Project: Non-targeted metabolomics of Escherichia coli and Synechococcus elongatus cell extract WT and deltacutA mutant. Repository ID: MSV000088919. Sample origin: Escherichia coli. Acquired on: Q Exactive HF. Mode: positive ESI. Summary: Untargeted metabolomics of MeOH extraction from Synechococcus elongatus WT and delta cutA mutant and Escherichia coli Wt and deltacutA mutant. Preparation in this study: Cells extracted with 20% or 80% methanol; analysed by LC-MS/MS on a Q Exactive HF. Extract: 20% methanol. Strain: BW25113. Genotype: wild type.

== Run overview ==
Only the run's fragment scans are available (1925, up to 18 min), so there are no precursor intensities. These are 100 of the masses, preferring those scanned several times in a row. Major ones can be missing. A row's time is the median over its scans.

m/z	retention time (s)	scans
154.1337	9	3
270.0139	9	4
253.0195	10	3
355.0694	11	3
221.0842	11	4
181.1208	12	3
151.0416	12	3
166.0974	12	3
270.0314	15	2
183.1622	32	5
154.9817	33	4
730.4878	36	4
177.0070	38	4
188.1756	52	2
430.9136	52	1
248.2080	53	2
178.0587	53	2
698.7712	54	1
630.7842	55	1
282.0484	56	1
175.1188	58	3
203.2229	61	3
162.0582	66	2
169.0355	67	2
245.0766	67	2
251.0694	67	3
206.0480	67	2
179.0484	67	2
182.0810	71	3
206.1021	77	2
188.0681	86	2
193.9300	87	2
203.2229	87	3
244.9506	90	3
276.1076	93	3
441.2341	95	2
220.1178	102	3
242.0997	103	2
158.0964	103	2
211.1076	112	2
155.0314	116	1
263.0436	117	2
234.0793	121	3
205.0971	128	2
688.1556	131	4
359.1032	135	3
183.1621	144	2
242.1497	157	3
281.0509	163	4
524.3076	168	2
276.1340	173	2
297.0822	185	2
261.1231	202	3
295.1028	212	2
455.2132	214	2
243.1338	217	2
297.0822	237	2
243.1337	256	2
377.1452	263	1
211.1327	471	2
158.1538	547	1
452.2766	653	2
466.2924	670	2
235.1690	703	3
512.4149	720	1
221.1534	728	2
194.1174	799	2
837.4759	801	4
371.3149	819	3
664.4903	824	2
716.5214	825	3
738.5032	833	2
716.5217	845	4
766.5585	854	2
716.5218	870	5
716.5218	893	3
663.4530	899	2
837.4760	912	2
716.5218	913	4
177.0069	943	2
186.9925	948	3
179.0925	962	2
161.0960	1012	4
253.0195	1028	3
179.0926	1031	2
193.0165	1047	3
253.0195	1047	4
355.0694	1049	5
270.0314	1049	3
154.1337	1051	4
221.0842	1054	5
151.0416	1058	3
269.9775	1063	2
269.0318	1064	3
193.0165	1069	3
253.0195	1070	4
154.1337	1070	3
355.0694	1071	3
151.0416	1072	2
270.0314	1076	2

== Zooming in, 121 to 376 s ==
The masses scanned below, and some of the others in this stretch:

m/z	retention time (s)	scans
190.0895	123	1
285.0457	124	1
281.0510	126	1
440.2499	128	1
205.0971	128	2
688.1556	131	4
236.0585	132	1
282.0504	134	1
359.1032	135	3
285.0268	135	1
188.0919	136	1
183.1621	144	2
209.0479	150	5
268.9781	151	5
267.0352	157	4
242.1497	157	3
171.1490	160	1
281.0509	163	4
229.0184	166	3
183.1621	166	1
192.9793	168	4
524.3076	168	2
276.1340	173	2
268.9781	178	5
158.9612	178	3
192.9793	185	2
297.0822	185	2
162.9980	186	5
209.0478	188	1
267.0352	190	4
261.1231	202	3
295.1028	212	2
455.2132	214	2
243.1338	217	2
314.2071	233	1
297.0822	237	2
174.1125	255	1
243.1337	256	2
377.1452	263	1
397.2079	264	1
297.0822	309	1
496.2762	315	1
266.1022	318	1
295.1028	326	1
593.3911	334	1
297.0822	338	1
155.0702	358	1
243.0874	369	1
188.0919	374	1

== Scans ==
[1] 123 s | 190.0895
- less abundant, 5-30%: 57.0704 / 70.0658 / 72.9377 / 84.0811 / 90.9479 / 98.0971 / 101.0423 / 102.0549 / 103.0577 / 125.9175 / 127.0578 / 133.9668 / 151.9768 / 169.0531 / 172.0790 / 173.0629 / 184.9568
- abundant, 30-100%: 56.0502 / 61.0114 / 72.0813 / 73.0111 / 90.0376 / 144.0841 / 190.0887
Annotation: Ion C8H16NO2S+, likely [M+H]+ of C8H15NO2S; structure open.
Chance of each structure for C8H15NO2S [M+H]+:
- 2-propan-2-yl-1,3-thiazinane-4-carboxylic acid, CC(C)C1NC(C(=O)O)CCS1 (0.37)
- 2-propyl-1,3-thiazinane-4-carboxylic acid, CCCC1NC(C(=O)O)CCS1 (0.26)
- none of these (0.37)
Assigned peaks:
- 56.0502 C3H6N+
- 57.0704 C4H9+
- 61.0114 C2H5S+
- 70.0658 C4H8N+
- 72.0813 C4H10N+
- 73.0111 C3H5S+
- 84.0811 C5H10N+
- 90.0376 C3H8NS+
- 98.0971 C6H12N+ (loss of C2H4O2S)
- 101.0423 C5H9S+ (loss of C3H7NO2)
- 102.0549 C4H8NO2+ (loss of C4H8S)
- 103.0577 C5H11S+ (loss of C3H5NO2)
- 127.0578 C7H11S+ (loss of CH5NO2)
- 144.0841 C7H14NS+ (loss of CH2O2)
- 172.0790 C8H14NOS+ (loss of H2O)
- 173.0629 C8H13O2S+ (loss of NH3)
- 190.0887 precursor

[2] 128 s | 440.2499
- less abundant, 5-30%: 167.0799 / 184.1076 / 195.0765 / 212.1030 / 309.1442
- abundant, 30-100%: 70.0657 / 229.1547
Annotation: Ion formula probably C20H34N5O6+. The call may need more than this one scan.
Chance of each structure for C20H33N5O6 [M+H]+:
- CC(C)C(NC(=O)C1CCCN1)C(=O)N1CCCC1C(=O)NC(CCC(N)=O)C(=O)O (in silico) (0.10)
- CC(C)C(N)C(=O)N1CCCC1C(=O)N1CCCC1C(=O)NC(CCC(N)=O)C(=O)O (in silico) (0.03)
- none of these (0.87)
Assigned peaks:
- 70.0657 C4H8N+
- 184.1076 C8H14N3O2+
- 195.0765 C9H11N2O3+
- 212.1030 C9H14N3O3+
- 229.1547 C11H21N2O3+
- 309.1442 C15H21N2O5+

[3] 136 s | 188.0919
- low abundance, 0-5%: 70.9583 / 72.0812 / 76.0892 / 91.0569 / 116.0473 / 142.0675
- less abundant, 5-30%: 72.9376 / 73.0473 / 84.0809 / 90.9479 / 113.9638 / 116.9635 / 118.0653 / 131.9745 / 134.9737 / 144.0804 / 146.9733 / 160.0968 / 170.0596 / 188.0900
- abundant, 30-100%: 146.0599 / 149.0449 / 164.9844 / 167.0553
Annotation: Reads as siloxane background ion.

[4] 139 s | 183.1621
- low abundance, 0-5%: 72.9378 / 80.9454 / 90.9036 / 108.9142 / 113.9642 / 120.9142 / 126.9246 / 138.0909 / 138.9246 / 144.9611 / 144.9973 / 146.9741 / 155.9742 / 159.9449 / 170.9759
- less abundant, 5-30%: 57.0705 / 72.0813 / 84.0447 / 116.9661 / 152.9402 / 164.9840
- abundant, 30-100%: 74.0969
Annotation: Small ions: 74.0969 C4H12N+, 72.0813 C4H10N+.

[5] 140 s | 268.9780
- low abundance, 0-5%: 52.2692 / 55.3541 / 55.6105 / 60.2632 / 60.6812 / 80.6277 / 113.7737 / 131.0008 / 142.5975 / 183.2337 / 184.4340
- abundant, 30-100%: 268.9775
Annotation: Reads as siloxane background ion. This scan alone may not settle the call.

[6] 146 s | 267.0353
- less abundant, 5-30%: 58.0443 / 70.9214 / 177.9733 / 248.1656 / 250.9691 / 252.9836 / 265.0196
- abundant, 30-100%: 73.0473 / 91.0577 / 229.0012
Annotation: Reads as metal adduct ion. This scan alone may not settle the call.

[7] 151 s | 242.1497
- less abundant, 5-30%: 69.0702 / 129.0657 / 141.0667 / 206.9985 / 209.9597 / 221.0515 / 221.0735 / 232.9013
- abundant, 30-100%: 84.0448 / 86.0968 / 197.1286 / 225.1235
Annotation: [M+H]+ of C11H19N3O3; a weak lead is CC(C)CC1NC(=O)C(CCC(N)=O)NC1=O or something close to it.
Assigned peaks:
- 69.0702 C5H9+
- 84.0448 C4H6NO+
- 86.0968 C5H12N+
- 129.0657 C5H9N2O2+
- 141.0667 C6H9N2O2+
- 197.1286 C10H17N2O2+ (loss of CH3NO)
- 225.1235 C11H17N2O3+ (loss of NH3)

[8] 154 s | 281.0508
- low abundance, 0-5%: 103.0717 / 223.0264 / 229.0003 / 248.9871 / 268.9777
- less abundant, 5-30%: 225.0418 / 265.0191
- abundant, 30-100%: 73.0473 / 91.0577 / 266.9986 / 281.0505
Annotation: Reads as siloxane background ion.

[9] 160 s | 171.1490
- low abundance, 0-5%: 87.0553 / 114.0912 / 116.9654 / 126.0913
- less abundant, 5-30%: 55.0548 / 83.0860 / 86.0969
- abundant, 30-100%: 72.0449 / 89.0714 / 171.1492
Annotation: Ion C9H19N2O+, likely [M+H]+ of C9H18N2O; structure open.
Chance of each structure for C9H18N2O [M+H]+:
- 3-Cyclohexyl-1,1-dimethylurea, CN(C)C(=O)NC1CCCCC1 (0.28)
- none of these (0.72)
Assigned peaks:
- 55.0548 C4H7+
- 72.0449 C3H6NO+ (loss of C6H13N)
- 83.0860 C6H11+ (loss of C3H8N2O)
- 86.0969 C5H12N+ (loss of C4H7NO)
- 89.0714 C3H9N2O+ (loss of C6H10)
- 171.1492 precursor

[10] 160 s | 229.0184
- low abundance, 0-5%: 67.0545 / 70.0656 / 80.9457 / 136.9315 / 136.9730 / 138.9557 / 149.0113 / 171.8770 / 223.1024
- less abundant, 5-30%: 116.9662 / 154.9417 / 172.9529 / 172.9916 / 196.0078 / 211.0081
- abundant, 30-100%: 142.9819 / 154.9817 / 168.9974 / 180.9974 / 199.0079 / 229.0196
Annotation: Precursor loses H2O to 211.0081, CH2O to 199.0079, C2H4O2 to 168.9974.

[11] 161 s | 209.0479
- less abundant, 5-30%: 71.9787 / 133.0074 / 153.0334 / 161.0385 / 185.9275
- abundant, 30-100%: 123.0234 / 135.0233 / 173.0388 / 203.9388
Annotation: Likely calcium adduct ion: CaC9H13O3+.

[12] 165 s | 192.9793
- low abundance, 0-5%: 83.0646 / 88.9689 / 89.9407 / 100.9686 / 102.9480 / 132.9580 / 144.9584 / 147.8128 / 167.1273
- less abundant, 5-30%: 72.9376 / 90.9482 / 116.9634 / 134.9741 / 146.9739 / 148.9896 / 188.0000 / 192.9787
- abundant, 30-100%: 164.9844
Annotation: Reads as inorganic or metal-containing ion.

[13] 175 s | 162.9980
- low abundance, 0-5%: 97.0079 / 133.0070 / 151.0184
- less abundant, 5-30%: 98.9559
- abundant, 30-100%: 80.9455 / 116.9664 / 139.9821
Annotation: Reads as inorganic or metal-containing ion.

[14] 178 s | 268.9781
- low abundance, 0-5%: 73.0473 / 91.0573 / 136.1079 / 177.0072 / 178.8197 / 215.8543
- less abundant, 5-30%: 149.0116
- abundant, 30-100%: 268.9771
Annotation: Reads as inorganic or metal-containing ion. This scan alone may not settle the call.

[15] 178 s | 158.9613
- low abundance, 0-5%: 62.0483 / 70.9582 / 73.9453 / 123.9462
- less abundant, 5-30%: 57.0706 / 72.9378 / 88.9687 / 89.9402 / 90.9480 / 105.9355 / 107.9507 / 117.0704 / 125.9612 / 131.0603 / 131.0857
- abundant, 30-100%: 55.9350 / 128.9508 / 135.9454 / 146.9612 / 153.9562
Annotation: Reads as salt cluster ion.

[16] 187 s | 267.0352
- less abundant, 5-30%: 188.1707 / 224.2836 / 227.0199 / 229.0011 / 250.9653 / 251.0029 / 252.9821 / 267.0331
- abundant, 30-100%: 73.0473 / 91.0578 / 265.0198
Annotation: Reads as metal adduct ion. This scan alone may not settle the call.

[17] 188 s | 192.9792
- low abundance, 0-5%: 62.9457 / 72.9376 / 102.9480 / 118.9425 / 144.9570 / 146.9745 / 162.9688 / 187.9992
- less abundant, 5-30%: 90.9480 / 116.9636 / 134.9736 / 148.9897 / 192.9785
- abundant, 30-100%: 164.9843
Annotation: Reads as inorganic or metal-containing ion.

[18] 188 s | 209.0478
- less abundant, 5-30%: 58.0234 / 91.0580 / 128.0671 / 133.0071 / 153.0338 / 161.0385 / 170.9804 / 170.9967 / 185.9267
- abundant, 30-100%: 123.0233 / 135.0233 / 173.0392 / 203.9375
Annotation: Likely calcium adduct ion: CaC9H13O3+.

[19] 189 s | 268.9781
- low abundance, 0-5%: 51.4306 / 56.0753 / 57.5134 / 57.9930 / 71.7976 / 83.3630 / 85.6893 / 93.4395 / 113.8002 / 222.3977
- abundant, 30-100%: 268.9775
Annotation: Reads as inorganic or metal-containing ion. This scan alone may not settle the call.

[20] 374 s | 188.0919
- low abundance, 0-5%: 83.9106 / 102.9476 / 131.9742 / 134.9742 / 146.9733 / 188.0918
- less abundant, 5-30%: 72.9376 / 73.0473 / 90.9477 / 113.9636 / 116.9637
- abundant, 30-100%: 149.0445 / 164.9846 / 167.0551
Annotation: Reads as siloxane background ion.

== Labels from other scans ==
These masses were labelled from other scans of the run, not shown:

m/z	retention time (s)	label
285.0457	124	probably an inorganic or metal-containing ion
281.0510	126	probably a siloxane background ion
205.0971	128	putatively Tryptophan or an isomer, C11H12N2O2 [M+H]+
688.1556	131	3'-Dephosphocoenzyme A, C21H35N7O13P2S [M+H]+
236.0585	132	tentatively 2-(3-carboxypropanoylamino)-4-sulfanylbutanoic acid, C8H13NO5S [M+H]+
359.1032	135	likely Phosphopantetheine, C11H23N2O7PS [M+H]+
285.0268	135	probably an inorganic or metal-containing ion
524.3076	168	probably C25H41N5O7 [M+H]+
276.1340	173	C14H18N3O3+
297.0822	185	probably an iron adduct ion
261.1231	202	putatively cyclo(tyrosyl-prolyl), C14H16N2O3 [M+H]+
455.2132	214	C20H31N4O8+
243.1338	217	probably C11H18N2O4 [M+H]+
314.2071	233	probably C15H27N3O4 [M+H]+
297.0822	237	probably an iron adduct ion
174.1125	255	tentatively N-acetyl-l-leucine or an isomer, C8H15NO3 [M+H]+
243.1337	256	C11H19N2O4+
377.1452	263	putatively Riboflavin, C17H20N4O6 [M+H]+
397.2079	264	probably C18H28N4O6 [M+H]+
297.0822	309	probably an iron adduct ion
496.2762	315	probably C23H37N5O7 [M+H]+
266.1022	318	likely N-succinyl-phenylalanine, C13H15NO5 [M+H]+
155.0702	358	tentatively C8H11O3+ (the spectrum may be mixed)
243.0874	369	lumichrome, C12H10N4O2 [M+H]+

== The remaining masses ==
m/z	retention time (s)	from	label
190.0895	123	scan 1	probably C8H15NO2S [M+H]+
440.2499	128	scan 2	tentatively C20H34N5O6+
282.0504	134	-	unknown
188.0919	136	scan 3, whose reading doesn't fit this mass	unknown
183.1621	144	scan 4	unknown
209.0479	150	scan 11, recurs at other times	probably a calcium adduct ion (perhaps background, or a peak's tail)
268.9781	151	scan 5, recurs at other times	probably a siloxane background ion (perhaps background, or a peak's tail)
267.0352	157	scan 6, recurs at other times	probably a metal adduct ion (perhaps background, or a peak's tail)
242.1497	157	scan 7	tentatively CC(C)CC1NC(=O)C(CCC(N)=O)NC1=O or an isomer, C11H19N3O3 [M+H]+
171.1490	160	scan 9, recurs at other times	probably C9H18N2O [M+H]+ (perhaps background, or a peak's tail)
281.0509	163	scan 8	probably a siloxane background ion
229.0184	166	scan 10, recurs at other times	unknown (perhaps background, or a peak's tail)
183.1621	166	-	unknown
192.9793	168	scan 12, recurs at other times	probably an inorganic or metal-containing ion (perhaps background, or a peak's tail)
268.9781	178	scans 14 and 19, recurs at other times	probably an inorganic or metal-containing ion (perhaps background, or a peak's tail)
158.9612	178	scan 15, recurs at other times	probably a salt cluster ion (perhaps background, or a peak's tail)
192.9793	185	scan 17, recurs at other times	probably an inorganic or metal-containing ion (perhaps background, or a peak's tail)
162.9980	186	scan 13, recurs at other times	probably an inorganic or metal-containing ion (perhaps background, or a peak's tail)
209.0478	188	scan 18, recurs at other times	probably a calcium adduct ion (perhaps background, or a peak's tail)
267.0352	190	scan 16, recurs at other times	probably a metal adduct ion (perhaps background, or a peak's tail)
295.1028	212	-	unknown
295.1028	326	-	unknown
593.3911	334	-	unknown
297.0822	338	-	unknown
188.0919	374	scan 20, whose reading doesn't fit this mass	unknown